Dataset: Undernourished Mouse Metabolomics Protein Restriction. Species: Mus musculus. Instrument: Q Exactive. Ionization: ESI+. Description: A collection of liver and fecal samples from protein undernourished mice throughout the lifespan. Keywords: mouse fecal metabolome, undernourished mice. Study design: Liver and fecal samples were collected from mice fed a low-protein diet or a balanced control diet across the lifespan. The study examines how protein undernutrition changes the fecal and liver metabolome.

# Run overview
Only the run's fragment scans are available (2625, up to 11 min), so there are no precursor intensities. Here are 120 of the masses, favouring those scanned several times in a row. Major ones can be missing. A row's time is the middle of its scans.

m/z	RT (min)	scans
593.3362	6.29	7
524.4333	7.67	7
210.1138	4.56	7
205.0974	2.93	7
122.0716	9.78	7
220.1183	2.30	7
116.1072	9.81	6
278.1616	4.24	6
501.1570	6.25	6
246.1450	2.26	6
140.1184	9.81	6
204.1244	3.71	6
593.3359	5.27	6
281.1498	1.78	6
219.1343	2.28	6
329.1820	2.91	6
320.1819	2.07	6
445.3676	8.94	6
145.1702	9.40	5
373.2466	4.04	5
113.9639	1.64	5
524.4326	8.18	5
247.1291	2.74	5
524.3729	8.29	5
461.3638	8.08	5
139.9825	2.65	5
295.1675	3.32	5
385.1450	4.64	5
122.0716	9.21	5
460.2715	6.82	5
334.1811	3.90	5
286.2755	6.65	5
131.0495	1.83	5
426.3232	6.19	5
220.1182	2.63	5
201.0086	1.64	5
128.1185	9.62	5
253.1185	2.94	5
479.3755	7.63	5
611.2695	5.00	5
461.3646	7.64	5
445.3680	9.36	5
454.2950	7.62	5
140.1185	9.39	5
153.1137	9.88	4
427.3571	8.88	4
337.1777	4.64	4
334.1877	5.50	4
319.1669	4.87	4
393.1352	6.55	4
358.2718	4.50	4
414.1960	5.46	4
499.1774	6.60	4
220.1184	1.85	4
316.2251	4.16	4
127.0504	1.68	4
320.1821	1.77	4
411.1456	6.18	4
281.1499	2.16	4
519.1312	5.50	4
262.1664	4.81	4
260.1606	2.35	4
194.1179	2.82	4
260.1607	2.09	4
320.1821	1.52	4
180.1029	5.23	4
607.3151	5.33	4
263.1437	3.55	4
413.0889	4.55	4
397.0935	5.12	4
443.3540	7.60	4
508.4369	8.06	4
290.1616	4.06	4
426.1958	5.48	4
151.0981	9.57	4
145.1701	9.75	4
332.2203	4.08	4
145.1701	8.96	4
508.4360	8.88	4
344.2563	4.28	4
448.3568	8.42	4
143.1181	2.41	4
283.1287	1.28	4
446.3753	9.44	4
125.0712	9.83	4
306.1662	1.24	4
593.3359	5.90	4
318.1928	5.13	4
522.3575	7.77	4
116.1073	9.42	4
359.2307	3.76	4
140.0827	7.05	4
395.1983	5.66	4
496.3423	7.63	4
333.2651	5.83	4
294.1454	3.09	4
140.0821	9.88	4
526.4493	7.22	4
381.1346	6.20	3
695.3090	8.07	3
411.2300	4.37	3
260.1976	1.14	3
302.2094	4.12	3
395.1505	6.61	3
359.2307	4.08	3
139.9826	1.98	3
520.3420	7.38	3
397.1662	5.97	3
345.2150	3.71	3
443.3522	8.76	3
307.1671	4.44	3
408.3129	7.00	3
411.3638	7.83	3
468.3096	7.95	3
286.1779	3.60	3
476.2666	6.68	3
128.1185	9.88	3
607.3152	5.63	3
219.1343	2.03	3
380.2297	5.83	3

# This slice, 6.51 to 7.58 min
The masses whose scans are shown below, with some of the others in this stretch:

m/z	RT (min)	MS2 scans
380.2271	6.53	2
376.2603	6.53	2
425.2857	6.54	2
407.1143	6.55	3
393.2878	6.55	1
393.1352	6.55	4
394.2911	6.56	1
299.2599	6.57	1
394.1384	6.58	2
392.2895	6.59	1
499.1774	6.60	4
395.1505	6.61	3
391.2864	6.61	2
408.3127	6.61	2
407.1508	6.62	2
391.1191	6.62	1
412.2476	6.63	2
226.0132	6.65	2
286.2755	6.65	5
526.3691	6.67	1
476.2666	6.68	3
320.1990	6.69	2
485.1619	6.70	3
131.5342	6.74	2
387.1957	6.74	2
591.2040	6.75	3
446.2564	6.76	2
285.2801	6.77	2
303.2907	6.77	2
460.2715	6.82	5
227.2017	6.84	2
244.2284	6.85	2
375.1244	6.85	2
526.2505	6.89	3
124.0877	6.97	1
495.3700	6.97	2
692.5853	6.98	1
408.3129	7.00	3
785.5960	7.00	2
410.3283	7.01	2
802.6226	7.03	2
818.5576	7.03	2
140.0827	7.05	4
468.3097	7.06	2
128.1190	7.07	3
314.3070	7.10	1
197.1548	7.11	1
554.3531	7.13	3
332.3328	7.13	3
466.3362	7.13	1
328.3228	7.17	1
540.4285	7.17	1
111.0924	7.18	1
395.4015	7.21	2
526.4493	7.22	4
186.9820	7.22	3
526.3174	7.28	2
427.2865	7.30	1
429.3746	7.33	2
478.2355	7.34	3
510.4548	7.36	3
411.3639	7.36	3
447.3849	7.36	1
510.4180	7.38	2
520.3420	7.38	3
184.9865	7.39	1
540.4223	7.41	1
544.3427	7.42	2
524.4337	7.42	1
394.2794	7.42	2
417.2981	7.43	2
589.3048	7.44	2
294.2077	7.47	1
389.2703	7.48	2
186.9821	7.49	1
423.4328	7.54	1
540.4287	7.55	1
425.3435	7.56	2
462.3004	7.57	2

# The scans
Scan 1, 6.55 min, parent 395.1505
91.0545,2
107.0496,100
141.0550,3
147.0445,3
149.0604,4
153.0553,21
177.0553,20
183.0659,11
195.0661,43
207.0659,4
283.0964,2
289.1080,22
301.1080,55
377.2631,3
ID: Tentatively COc1cc(O)c(Cc2ccccc2O)c(O)c1C(=O)CCc1ccc(O)cc1 (C23H22O6, [M+H]+). Confidence 0.60. Class: Diarylheptanoids.
Structure candidates for C23H22O6 [M+H]+, most likely first: COc1cc(O)c(Cc2ccccc2O)c(O)c1C(=O)CCc1ccc(O)cc1, p=0.60 | none of these, p=0.40
Peak assignments: m/z 107.0496 C7H7O+ | m/z 149.0604 C9H9O2+ | m/z 153.0553 C8H9O3+ | m/z 177.0553 C10H9O3+ | m/z 183.0659 C9H11O4+ | m/z 195.0661 C10H11O4+ | m/z 207.0659 C11H11O4+ | m/z 289.1080 C16H17O5+ | m/z 301.1080 C17H17O5+

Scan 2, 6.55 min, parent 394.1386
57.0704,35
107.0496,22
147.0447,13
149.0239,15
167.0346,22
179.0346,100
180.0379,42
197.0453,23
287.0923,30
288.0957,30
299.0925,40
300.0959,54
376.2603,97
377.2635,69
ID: Ion C23H21O6+, likely [M+H]+ of C23H20O6; structure open. What was isolated is the M+1 isotope of that ion. Confidence 0.89.

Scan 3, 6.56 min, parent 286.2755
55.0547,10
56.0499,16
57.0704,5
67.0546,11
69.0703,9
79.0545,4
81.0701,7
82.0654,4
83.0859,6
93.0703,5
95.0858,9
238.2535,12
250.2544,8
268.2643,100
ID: Ion C17H36NO2+, likely [M+H]+ of C17H35NO2; structure open. Confidence 0.96.
Peak assignments: m/z 55.0547 C4H7+ | m/z 56.0499 C3H6N+ | m/z 57.0704 C4H9+ | m/z 67.0546 C5H7+ | m/z 69.0703 C5H9+ | m/z 79.0545 C6H7+ | m/z 81.0701 C6H9+ | m/z 82.0654 C5H8N+ | m/z 83.0859 C6H11+ | m/z 93.0703 C7H9+ | m/z 95.0858 C7H11+ | m/z 238.2535 C16H32N+ | m/z 250.2544 C17H32N+ | m/z 268.2643 C17H34NO+

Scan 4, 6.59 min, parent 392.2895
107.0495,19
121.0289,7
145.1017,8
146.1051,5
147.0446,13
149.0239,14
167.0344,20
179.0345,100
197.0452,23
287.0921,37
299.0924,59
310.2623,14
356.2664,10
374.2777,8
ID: Ion formula probably C22H38N3O3+. This scan alone may not settle the call. Much of the strong signal is not assigned to this ion.

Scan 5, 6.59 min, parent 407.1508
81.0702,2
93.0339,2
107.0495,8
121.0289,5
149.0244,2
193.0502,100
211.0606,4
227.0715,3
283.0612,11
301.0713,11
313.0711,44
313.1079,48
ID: Ion C24H23O6+, likely [M+H]+ of C24H22O6; structure open. Confidence 0.93.
Peak assignments: m/z 107.0495 C7H7O+ | m/z 121.0289 C7H5O2+ | m/z 193.0502 C10H9O4+ | m/z 283.0612 C16H11O5+ | m/z 301.0713 C16H13O6+ | m/z 313.0711 C17H13O6+ | m/z 313.1079 C18H17O5+

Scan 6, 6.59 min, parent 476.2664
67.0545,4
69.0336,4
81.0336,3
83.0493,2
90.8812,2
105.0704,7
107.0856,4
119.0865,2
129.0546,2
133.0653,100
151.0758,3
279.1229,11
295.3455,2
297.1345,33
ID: Ion formula probably C26H38NO7+. This scan alone may not settle the call. Confidence 0.76.
Peak assignments: m/z 105.0704 C8H9+ | m/z 107.0856 C8H11+ | m/z 133.0653 C9H9O+ | m/z 279.1229 C15H19O5+ | m/z 297.1345 C15H21O6+

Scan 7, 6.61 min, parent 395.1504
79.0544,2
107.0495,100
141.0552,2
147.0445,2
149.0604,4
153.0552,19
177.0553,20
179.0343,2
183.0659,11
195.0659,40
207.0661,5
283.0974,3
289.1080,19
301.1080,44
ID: Tentatively COc1cc(O)c(Cc2ccccc2O)c(O)c1C(=O)CCc1ccc(O)cc1 (C23H22O6, [M+H]+). Confidence 0.60. Class: Diarylheptanoids.
Structure candidates for C23H22O6 [M+H]+, most likely first: COc1cc(O)c(Cc2ccccc2O)c(O)c1C(=O)CCc1ccc(O)cc1, p=0.60 | none of these, p=0.40
Peak assignments: m/z 107.0495 C7H7O+ | m/z 149.0604 C9H9O2+ | m/z 153.0552 C8H9O3+ | m/z 177.0553 C10H9O3+ | m/z 183.0659 C9H11O4+ | m/z 195.0659 C10H11O4+ | m/z 207.0661 C11H11O4+ | m/z 289.1080 C16H17O5+ | m/z 301.1080 C17H17O5+

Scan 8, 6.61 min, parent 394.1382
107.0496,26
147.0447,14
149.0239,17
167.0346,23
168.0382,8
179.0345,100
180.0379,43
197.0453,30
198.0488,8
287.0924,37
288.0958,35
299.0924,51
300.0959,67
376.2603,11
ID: Ion C23H21O6+, likely [M+H]+ of C23H20O6; structure open. What was isolated is the M+1 isotope of that ion. Confidence 0.89.

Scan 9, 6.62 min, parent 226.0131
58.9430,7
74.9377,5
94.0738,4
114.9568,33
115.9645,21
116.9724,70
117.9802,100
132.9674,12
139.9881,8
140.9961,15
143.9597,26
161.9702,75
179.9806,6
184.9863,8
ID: Likely inorganic or metal-containing ion. Confidence 0.80.

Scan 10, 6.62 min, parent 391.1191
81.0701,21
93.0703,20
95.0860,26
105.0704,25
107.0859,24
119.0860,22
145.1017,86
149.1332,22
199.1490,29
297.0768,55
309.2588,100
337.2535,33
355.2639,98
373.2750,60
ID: Low-mass fragments fit 149.1332 C11H17+, 145.1017 C11H13+, 119.0860 C9H11+, 107.0859 C8H11+, 105.0704 C8H9+, 95.0860 C7H11+, 93.0703 C7H9+, 81.0701 C6H9+.

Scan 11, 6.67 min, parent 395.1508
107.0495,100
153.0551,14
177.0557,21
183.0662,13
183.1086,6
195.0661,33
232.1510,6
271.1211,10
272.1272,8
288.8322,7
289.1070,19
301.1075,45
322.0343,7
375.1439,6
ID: Tentatively COc1cc(O)c(Cc2ccccc2O)c(O)c1C(=O)CCc1ccc(O)cc1 (C23H22O6, [M+H]+). Confidence 0.58.
Structure candidates for C23H22O6 [M+H]+, most likely first: COc1cc(O)c(Cc2ccccc2O)c(O)c1C(=O)CCc1ccc(O)cc1, p=0.58 | none of these, p=0.42
Peak assignments: m/z 107.0495 C7H7O+ | m/z 153.0551 C8H9O3+ | m/z 177.0557 C10H9O3+ | m/z 183.0662 C9H11O4+ | m/z 195.0661 C10H11O4+ | m/z 289.1070 C16H17O5+ | m/z 301.1075 C17H17O5+

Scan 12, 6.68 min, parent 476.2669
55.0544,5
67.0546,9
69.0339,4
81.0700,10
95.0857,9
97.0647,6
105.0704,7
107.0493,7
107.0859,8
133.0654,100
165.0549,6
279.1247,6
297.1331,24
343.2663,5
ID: Ion formula probably C26H38NO7+. This scan alone may not settle the call. Confidence 0.79.
Peak assignments: m/z 55.0544 C4H7+ | m/z 67.0546 C5H7+ | m/z 69.0339 C4H5O+ | m/z 81.0700 C6H9+ | m/z 95.0857 C7H11+ | m/z 97.0647 C6H9O+ | m/z 105.0704 C8H9+ | m/z 107.0493 C7H7O+ | m/z 107.0859 C8H11+ | m/z 133.0654 C9H9O+ | m/z 165.0549 C9H9O3+ | m/z 279.1247 C15H19O5+ | m/z 297.1331 C15H21O6+ | m/z 343.2663 C23H35O2+

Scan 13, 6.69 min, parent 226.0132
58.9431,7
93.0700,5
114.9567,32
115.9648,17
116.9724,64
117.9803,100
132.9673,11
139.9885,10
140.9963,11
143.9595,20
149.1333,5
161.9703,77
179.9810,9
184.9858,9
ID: Likely inorganic or metal-containing ion. Confidence 0.80.

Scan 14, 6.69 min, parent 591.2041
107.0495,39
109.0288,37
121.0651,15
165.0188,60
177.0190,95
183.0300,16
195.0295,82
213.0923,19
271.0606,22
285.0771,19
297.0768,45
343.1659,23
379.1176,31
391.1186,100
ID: Ion C36H31O8+, likely [M+H]+ of C36H30O8; structure open. This scan alone may not settle the call. Confidence 0.90.
Peak assignments: m/z 107.0495 C7H7O+ | m/z 109.0288 C6H5O2+ | m/z 121.0651 C8H9O+ | m/z 165.0188 C8H5O4+ | m/z 177.0190 C9H5O4+ | m/z 183.0300 C8H7O5+ | m/z 195.0295 C9H7O5+ | m/z 213.0923 C14H13O2+ | m/z 271.0606 C15H11O5+ | m/z 285.0771 C16H13O5+ | m/z 297.0768 C17H13O5+ | m/z 379.1176 C22H19O6+ | m/z 391.1186 C23H19O6+

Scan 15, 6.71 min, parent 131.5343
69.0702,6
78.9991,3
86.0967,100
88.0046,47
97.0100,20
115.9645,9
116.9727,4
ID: Unassigned.

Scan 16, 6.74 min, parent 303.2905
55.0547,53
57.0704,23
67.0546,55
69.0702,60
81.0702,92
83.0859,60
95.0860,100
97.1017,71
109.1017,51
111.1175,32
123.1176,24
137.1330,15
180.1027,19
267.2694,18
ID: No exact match. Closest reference: 9,10-Dihydroxystearic acid, CCCCCCCCC(O)C(O)CCCCCCCC(=O)O ([M+H-H2O]+ 299.2581), shifted by +4.0313 (+H4). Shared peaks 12, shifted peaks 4. That gives C18H39O3+. Suggests four more hydrogens. The scaffold is a hypothesis.
Peak assignments: m/z 55.0547 C4H7+ | m/z 57.0704 C4H9+ | m/z 67.0546 C5H7+ | m/z 69.0702 C5H9+ | m/z 81.0702 C6H9+ | m/z 83.0859 C6H11+ | m/z 95.0860 C7H11+ | m/z 97.1017 C7H13+ | m/z 109.1017 C8H13+ | m/z 111.1175 C8H15+ | m/z 123.1176 C9H15+ | m/z 137.1330 C10H17+ | m/z 267.2694 C18H35O+

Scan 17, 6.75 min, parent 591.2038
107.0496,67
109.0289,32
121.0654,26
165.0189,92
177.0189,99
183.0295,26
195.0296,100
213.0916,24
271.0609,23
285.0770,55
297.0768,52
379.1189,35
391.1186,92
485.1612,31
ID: Ion C36H31O8+, likely [M+H]+ of C36H30O8; structure open. Confidence 0.97.
Peak assignments: m/z 107.0496 C7H7O+ | m/z 109.0289 C6H5O2+ | m/z 121.0654 C8H9O+ | m/z 165.0189 C8H5O4+ | m/z 177.0189 C9H5O4+ | m/z 183.0295 C8H7O5+ | m/z 195.0296 C9H7O5+ | m/z 213.0916 C14H13O2+ | m/z 271.0609 C15H11O5+ | m/z 285.0770 C16H13O5+ | m/z 297.0768 C17H13O5+ | m/z 379.1189 C22H19O6+ | m/z 391.1186 C23H19O6+ | m/z 485.1612 C29H25O7+

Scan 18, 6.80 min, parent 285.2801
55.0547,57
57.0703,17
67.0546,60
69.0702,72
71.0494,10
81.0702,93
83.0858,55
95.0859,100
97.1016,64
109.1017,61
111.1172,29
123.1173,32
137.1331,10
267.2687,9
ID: The ion is C18H37O2+. Confidence 1.00.
Peak assignments: m/z 55.0547 C4H7+ | m/z 57.0703 C4H9+ | m/z 67.0546 C5H7+ | m/z 69.0702 C5H9+ | m/z 71.0494 C4H7O+ | m/z 81.0702 C6H9+ | m/z 83.0858 C6H11+ | m/z 95.0859 C7H11+ | m/z 97.1016 C7H13+ | m/z 109.1017 C8H13+ | m/z 111.1172 C8H15+ | m/z 123.1173 C9H15+ | m/z 137.1331 C10H17+ | m/z 267.2687 C18H35O+

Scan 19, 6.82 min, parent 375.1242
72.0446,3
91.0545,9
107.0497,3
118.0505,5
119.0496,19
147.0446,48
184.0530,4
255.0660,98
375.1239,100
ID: Ion C23H19O5+, likely [M+H]+ of C23H18O5; structure open. Confidence 0.94.
Structure candidates for C23H18O5 [M+H]+, most likely first: O=C1CC(c2ccc(O)cc2)Oc2c(C=Cc3ccccc3)c(O)cc(O)c21, p=0.14 | O=C1CC(c2ccc(O)cc2)Oc2cc(O)c(C=Cc3ccccc3)c(O)c21, p=0.11 | none of these, p=0.75
Peak assignments: m/z 91.0545 C7H7+ | m/z 119.0496 C8H7O+ | m/z 147.0446 C9H7O2+ | m/z 255.0660 C15H11O4+ | m/z 375.1239 C23H19O5+ (precursor)

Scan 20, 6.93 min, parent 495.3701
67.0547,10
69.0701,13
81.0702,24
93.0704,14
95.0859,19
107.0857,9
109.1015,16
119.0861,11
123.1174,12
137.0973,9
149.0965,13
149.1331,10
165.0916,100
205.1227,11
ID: Ion C29H51O6+, likely [M+H]+ of C29H50O6; structure open. Confidence 0.93.
Peak assignments: m/z 67.0547 C5H7+ | m/z 69.0701 C5H9+ | m/z 81.0702 C6H9+ | m/z 93.0704 C7H9+ | m/z 95.0859 C7H11+ | m/z 107.0857 C8H11+ | m/z 109.1015 C8H13+ | m/z 119.0861 C9H11+ | m/z 123.1174 C9H15+ | m/z 137.0973 C9H13O+ | m/z 149.0965 C10H13O+ | m/z 149.1331 C11H17+ | m/z 165.0916 C10H13O2+ | m/z 205.1227 C13H17O2+

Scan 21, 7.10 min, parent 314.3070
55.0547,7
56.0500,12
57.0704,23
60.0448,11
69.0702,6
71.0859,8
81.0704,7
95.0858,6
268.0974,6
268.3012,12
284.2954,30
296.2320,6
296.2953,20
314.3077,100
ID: The ion is C19H40NO2+. Confidence 1.00.
Structure candidates for C19H39NO2 [M+H]+, most likely first: 2-amino-1-hydroxynonadecan-3-one, CCCCCCCCCCCCCCCCC(=O)C(N)CO, p=0.10 | none of these, p=0.90
Peak assignments: m/z 55.0547 C4H7+ | m/z 56.0500 C3H6N+ | m/z 57.0704 C4H9+ | m/z 60.0448 C2H6NO+ | m/z 69.0702 C5H9+ | m/z 71.0859 C5H11+ | m/z 81.0704 C6H9+ | m/z 95.0858 C7H11+ | m/z 268.3012 C18H38N+ | m/z 284.2954 C18H38NO+ | m/z 296.2953 C19H38NO+ | m/z 314.3077 C19H40NO2+ (precursor)

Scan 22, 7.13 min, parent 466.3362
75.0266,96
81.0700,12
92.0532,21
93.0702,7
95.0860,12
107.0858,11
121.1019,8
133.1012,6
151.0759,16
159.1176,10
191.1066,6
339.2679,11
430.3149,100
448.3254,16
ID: Tentatively CSCCNC(=O)CCC(C)C1CCC2C3CCC4CC(O)CCC4(C)C3CC(O)C12C or a related isomer (C27H47NO3S, [M+H]+). Confidence 0.52. Class: Steroids and steroid derivatives.
Structure candidates for C27H47NO3S [M+H]+, most likely first: CSCCNC(=O)CCC(C)C1CCC2C3CCC4CC(O)CCC4(C)C3CC(O)C12C, p=0.43 | CSCCNC(=O)CCC(C)C1CCC2C3C(O)CC4CC(O)CCC4(C)C3CCC12C, p=0.19 | none of these, p=0.38
Peak assignments: m/z 75.0266 C3H7S+ | m/z 81.0700 C6H9+ | m/z 92.0532 C3H10NS+ | m/z 93.0702 C7H9+ | m/z 95.0860 C7H11+ | m/z 107.0858 C8H11+ | m/z 121.1019 C9H13+ | m/z 133.1012 C10H13+ | m/z 151.0759 C9H11O2+ | m/z 159.1176 C12H15+ | m/z 191.1066 C12H15O2+ | m/z 339.2679 C24H35O+ | m/z 430.3149 C27H44NOS+ | m/z 448.3254 C27H46NO2S+

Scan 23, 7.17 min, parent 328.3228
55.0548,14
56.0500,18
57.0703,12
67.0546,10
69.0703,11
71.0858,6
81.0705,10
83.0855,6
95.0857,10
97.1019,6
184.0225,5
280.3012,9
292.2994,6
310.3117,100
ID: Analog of 1-(hydroxyamino)pentadecan-2-ol (CCCCCCCCCCCCCC(O)CNO); mass difference +68.0626, +C5H8. (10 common, 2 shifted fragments) So [M+H]+ of C20H41NO2. The formula is firmer than the structure.
Peak assignments: m/z 55.0548 C4H7+ | m/z 56.0500 C3H6N+ | m/z 57.0703 C4H9+ | m/z 67.0546 C5H7+ | m/z 69.0703 C5H9+ | m/z 71.0858 C5H11+ | m/z 81.0705 C6H9+ | m/z 83.0855 C6H11+ | m/z 95.0857 C7H11+ | m/z 97.1019 C7H13+ | m/z 292.2994 C20H38N+ | m/z 310.3117 C20H40NO+

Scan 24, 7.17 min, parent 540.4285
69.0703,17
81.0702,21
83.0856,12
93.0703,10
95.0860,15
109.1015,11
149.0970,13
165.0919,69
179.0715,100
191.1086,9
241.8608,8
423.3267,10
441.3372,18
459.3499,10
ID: The ion is C31H58NO6+. Confidence 0.93.
Peak assignments: m/z 69.0703 C5H9+ | m/z 81.0702 C6H9+ | m/z 83.0856 C6H11+ | m/z 93.0703 C7H9+ | m/z 95.0860 C7H11+ | m/z 109.1015 C8H13+ | m/z 149.0970 C10H13O+ | m/z 165.0919 C10H13O2+ | m/z 179.0715 C10H11O3+ | m/z 191.1086 C12H15O2+ | m/z 423.3267 C29H43O2+ | m/z 441.3372 C29H45O3+ | m/z 459.3499 C29H47O4+

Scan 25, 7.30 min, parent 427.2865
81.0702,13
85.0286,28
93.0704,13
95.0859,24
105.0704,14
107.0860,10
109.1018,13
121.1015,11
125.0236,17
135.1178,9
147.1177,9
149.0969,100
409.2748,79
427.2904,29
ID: Ion formula probably C27H39O4+. Confidence 0.55.
Peak assignments: m/z 81.0702 C6H9+ | m/z 85.0286 C4H5O2+ | m/z 93.0704 C7H9+ | m/z 95.0859 C7H11+ | m/z 105.0704 C8H9+ | m/z 107.0860 C8H11+ | m/z 109.1018 C8H13+ | m/z 121.1015 C9H13+ | m/z 125.0236 C6H5O3+ | m/z 135.1178 C10H15+ | m/z 147.1177 C11H15+ | m/z 149.0969 C10H13O+ | m/z 409.2748 C27H37O3+ | m/z 427.2904 C27H39O4+ (precursor)

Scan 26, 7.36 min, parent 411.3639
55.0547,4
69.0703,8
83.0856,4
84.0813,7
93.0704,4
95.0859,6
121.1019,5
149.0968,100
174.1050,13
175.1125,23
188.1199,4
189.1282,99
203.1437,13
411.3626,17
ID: Tentatively CC(C)=CCCC(C)CCCC(C)=CCCC1(C)CCc2cc(C)c(C)c(C)c2O1 or a related isomer (C29H46O, [M+H]+). Confidence 0.51.
Structure candidates, most likely first: CC(C)=CCCC(C)CCCC(C)=CCCC1(C)CCc2cc(C)c(C)c(C)c2O1 as [M+H]+, p=0.09 | CC(C)=CCCC(C)CCCC(C)CCCC1(C)CCc2c(C)c(O)c(C)c(C)c2O1 as [M+H-H2O]+, p=0.06 | CC(C)=CCCC(C)CCCC(C)=CCCC1(C)CCc2c(C)cc(C)c(C)c2O1 as [M+H]+ (in silico), p=0.03 | none of these, p=0.82
Peak assignments: m/z 69.0703 C5H9+ | m/z 95.0859 C7H11+ | m/z 121.1019 C9H13+ | m/z 149.0968 C10H13O+ | m/z 175.1125 C12H15O+ | m/z 189.1282 C13H17O+ | m/z 203.1437 C14H19O+ | m/z 411.3626 C29H47O+ (precursor)

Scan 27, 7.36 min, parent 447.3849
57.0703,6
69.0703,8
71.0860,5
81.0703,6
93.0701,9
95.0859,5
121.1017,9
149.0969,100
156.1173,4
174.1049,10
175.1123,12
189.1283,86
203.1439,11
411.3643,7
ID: Ion C29H51O3+, likely [M+H]+ of C29H50O3; structure open. Confidence 0.84.
Peak assignments: m/z 57.0703 C4H9+ | m/z 69.0703 C5H9+ | m/z 71.0860 C5H11+ | m/z 81.0703 C6H9+ | m/z 93.0701 C7H9+ | m/z 95.0859 C7H11+ | m/z 121.1017 C9H13+ | m/z 149.0969 C10H13O+ | m/z 175.1123 C12H15O+ | m/z 189.1283 C13H17O+ | m/z 203.1439 C14H19O+ | m/z 411.3643 C29H47O+

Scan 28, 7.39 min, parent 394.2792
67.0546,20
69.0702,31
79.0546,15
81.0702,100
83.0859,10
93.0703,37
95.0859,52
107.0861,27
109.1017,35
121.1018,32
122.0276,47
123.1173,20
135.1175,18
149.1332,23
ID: Tentatively S-geranylgeranyl-cysteine, CC(C)=CCCC(C)=CCCC(C)=CCCC(C)=CCSCC(N)C(=O)O (C23H39NO2S, [M+H]+). Confidence 0.59.
Structure candidates for C23H39NO2S [M+H]+, most likely first: S-geranylgeranyl-cysteine, CC(C)=CCCC(C)=CCCC(C)=CCCC(C)=CCSCC(N)C(=O)O, p=0.59 | CC(C)=CCCC(C)=CCC(C=C(C)CCC=C(C)C)SCC(N)C(=O)O, p=0.06 | CC(C)=CCCC(C)=CCCC(C)=CCCC(C)=CCNC(CS)C(=O)O, p=0.05 | CC(C)=CCCC(C)=CCCC(C)=CCCC(C)=CCOC(=O)C(N)CS, p=0.03 | none of these, p=0.27
Peak assignments: m/z 67.0546 C5H7+ | m/z 69.0702 C5H9+ | m/z 79.0546 C6H7+ | m/z 81.0702 C6H9+ | m/z 83.0859 C6H11+ | m/z 93.0703 C7H9+ | m/z 95.0859 C7H11+ | m/z 107.0861 C8H11+ | m/z 109.1017 C8H13+ | m/z 121.1018 C9H13+ | m/z 122.0276 C3H8NO2S+ | m/z 123.1173 C9H15+ | m/z 135.1175 C10H15+ | m/z 149.1332 C11H17+

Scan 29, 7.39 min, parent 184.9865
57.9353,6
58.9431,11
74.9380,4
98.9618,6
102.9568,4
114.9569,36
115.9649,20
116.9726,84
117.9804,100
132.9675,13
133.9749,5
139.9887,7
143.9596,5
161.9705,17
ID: Likely inorganic or metal-containing ion. Confidence 0.80.

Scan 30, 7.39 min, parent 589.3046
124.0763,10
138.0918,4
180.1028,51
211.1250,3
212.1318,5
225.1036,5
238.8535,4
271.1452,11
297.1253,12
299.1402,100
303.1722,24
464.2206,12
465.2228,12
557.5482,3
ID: Tentatively C=CC1=C(C)C(Cc2[nH]c(Cc3[nH]c(C=C4NC(=O)C(C)=C4CC)c(C)c3CCC(=O)O)c(CCC(=O)O)c2C)NC1=O or a related isomer (C33H40N4O6, [M+H]+). Confidence 0.51.
Peak assignments: m/z 124.0763 C7H10NO+ | m/z 180.1028 C10H14NO2+ | m/z 225.1036 C14H13N2O+ | m/z 271.1452 C16H19N2O2+ | m/z 297.1253 C17H17N2O3+ | m/z 299.1402 C17H19N2O3+ | m/z 303.1722 C17H23N2O3+ | m/z 465.2228 C30H29N2O3+

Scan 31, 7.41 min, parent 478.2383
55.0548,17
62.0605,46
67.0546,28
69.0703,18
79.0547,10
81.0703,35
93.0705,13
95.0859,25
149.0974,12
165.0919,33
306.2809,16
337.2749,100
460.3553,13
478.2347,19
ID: Low-mass fragments fit 149.0974 C10H13O+, 95.0859 C7H11+, 93.0705 C7H9+, 81.0703 C6H9+, 79.0547 C6H7+, 69.0703 C5H9+, 67.0546 C5H7+, 62.0605 C2H8NO+, 55.0548 C4H7+. Tentative formulas, best first: C25H37NO6P+, score 0.10.

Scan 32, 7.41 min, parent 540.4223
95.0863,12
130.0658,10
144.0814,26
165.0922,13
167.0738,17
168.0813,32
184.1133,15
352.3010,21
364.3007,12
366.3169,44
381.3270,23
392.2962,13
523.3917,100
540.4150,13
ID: Low-mass fragments fit 144.0814 C10H10N+, 130.0658 C9H8N+, 95.0863 C7H11+.

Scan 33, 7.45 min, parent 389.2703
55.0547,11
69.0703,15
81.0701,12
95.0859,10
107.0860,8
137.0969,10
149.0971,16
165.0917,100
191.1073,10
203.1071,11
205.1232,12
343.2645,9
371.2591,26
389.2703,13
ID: The ion is C24H37O4+. This scan alone may not settle the call. Confidence 0.97.
Peak assignments: m/z 55.0547 C4H7+ | m/z 69.0703 C5H9+ | m/z 81.0701 C6H9+ | m/z 95.0859 C7H11+ | m/z 107.0860 C8H11+ | m/z 137.0969 C9H13O+ | m/z 149.0971 C10H13O+ | m/z 165.0917 C10H13O2+ | m/z 191.1073 C12H15O2+ | m/z 203.1071 C13H15O2+ | m/z 205.1232 C13H17O2+ | m/z 343.2645 C23H35O2+ | m/z 371.2591 C24H35O3+ | m/z 389.2703 C24H37O4+ (precursor)

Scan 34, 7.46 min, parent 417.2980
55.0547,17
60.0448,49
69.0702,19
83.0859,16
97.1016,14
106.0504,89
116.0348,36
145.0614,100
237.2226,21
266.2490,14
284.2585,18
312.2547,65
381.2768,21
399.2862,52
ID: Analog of 3-hydroxyhexadecanoyl serine (CCCCCCCCCCCCCC(O)CC(=O)NC(CO)C(=O)O); mass difference +57.0215, +C2H3NO. 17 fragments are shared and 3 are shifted. Ion C21H41N2O6+, neutral C21H40N2O6. The formula is firmer than the structure.
Peak assignments: m/z 55.0547 C4H7+ | m/z 60.0448 C2H6NO+ | m/z 69.0702 C5H9+ | m/z 83.0859 C6H11+ | m/z 97.1016 C7H13+ | m/z 106.0504 C3H8NO3+ | m/z 145.0614 C5H9N2O3+ | m/z 237.2226 C16H29O+ | m/z 381.2768 C21H37N2O4+ | m/z 399.2862 C21H39N2O5+

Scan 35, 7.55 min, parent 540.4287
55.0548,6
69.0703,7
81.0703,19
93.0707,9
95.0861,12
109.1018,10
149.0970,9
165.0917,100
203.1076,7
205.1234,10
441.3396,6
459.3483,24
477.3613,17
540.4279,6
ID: The ion is C31H58NO6+. Confidence 0.95.
Peak assignments: m/z 55.0548 C4H7+ | m/z 69.0703 C5H9+ | m/z 81.0703 C6H9+ | m/z 93.0707 C7H9+ | m/z 95.0861 C7H11+ | m/z 109.1018 C8H13+ | m/z 149.0970 C10H13O+ | m/z 165.0917 C10H13O2+ | m/z 203.1076 C13H15O2+ | m/z 205.1234 C13H17O2+ | m/z 441.3396 C29H45O3+ | m/z 459.3483 C29H47O4+ | m/z 477.3613 C29H49O5+ | m/z 540.4279 C31H58NO6+ (precursor)

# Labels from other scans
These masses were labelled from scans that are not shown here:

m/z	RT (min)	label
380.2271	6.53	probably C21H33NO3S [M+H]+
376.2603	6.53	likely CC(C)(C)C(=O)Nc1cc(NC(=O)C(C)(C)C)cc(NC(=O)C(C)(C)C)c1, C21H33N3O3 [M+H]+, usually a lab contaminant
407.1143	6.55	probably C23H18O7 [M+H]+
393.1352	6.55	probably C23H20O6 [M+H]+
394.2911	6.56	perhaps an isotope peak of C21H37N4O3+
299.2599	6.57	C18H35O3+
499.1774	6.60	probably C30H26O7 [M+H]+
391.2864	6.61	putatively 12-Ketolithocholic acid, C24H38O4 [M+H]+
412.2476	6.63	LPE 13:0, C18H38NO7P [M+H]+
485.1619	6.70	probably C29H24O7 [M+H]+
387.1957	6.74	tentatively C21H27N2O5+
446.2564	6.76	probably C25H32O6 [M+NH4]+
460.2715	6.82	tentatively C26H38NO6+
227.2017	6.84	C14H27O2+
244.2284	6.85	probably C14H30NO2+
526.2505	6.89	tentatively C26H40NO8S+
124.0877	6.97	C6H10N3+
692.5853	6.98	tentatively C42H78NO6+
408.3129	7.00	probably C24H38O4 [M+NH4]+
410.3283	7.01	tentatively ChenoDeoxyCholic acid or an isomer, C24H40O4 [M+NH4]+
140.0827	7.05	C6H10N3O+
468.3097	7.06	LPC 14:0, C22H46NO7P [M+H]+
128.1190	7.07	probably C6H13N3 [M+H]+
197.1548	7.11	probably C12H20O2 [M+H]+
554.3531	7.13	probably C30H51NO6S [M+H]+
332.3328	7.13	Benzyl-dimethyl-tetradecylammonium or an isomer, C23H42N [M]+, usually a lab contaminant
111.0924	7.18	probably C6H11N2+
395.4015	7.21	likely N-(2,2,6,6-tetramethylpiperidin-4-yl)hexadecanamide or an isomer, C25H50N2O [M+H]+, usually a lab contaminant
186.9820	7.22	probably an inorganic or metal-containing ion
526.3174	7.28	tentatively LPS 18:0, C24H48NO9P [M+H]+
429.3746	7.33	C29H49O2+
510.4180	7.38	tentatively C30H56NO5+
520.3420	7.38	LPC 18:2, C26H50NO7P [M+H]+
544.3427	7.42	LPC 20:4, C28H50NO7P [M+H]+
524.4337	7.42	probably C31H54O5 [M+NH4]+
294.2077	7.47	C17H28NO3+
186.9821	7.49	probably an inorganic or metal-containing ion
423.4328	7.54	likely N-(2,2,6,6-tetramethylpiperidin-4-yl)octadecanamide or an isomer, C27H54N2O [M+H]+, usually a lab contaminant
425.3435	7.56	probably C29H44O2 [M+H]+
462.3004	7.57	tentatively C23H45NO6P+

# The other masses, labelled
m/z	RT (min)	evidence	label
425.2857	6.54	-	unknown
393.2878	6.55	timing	probably [M+NH4]+ of the molecule that gives 376.2603 (C21H33N3O3), usually a lab contaminant
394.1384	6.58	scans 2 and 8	perhaps an isotope peak of C23H21O6+
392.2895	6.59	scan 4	tentatively C22H38N3O3+ (the spectrum may be mixed)
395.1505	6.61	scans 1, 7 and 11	tentatively COc1cc(O)c(Cc2ccccc2O)c(O)c1C(=O)CCc1ccc(O)cc1, C23H22O6 [M+H]+
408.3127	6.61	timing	probably [M+NH4]+ of the molecule that gives 391.2864 (putatively 12-Ketolithocholic acid)
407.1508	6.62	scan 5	probably C24H22O6 [M+H]+
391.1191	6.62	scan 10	unknown
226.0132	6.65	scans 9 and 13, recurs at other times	probably an inorganic or metal-containing ion (perhaps background, or a peak's tail)
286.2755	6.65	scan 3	probably C17H35NO2 [M+H]+
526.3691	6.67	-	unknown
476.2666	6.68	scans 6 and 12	tentatively C26H38NO7+
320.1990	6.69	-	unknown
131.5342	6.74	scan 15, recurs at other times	unknown (perhaps background, or a peak's tail)
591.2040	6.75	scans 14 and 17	probably C36H30O8 [M+H]+
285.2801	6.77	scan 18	C18H37O2+
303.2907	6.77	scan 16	C18H39O3+
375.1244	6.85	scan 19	probably C23H18O5 [M+H]+
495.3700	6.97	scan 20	probably C29H50O6 [M+H]+
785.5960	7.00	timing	probably [2M+H]+ of the molecule that gives 410.3283 (tentatively ChenoDeoxyCholic acid or an isomer)
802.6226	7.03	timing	probably [2M+NH4]+ of the molecule that gives 410.3283 (tentatively ChenoDeoxyCholic acid or an isomer)
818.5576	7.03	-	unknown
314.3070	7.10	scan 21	C19H40NO2+
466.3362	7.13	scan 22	tentatively CSCCNC(=O)CCC(C)C1CCC2C3CCC4CC(O)CCC4(C)C3CC(O)C12C or an isomer, C27H47NO3S [M+H]+
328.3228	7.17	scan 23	probably C20H41NO2 [M+H]+
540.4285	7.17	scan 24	C31H58NO6+
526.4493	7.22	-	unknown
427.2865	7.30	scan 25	tentatively C27H39O4+
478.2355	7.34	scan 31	unknown
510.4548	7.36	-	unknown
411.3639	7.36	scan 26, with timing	tentatively CC(C)=CCCC(C)CCCC(C)=CCCC1(C)CCc2cc(C)c(C)c(C)c2O1 or an isomer, C29H46O [M+H]+, though it may just be [M+H-2H2O]+ of the molecule that gives 447.3849 (C29H50O3)
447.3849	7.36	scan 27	probably C29H50O3 [M+H]+
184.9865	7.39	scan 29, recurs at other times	probably an inorganic or metal-containing ion (perhaps background, or a peak's tail)
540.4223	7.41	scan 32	unknown
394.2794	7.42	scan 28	tentatively S-geranylgeranyl-cysteine, C23H39NO2S [M+H]+
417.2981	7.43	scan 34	C21H41N2O6+
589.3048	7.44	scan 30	tentatively C=CC1=C(C)C(Cc2[nH]c(Cc3[nH]c(C=C4NC(=O)C(C)=C4CC)c(C)c3CCC(=O)O)c(CCC(=O)O)c2C)NC1=O or an isomer, C33H40N4O6 [M+H]+
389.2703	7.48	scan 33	probably C24H37O4+
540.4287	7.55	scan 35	C31H58NO6+

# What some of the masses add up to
- At 6.53 min, 2 masses probably come from one molecule, likely CC(C)(C)C(=O)Nc1cc(NC(=O)C(C)(C)C)cc(NC(=O)C(C)(C)C)c1 (C21H33N3O3), usually a lab contaminant: 376.2603 [M+H]+ and 393.2878 [M+NH4]+.
- At 6.61 min, 2 masses probably come from one molecule, putatively 12-Ketolithocholic acid (C24H38O4): 391.2864 [M+H]+ and 408.3127 [M+NH4]+.
- At 7.01 min, 3 masses probably come from one molecule, tentatively ChenoDeoxyCholic acid or an isomer (C24H40O4): 410.3283 [M+NH4]+, 785.5960 [2M+H]+ and 802.6226 [2M+NH4]+.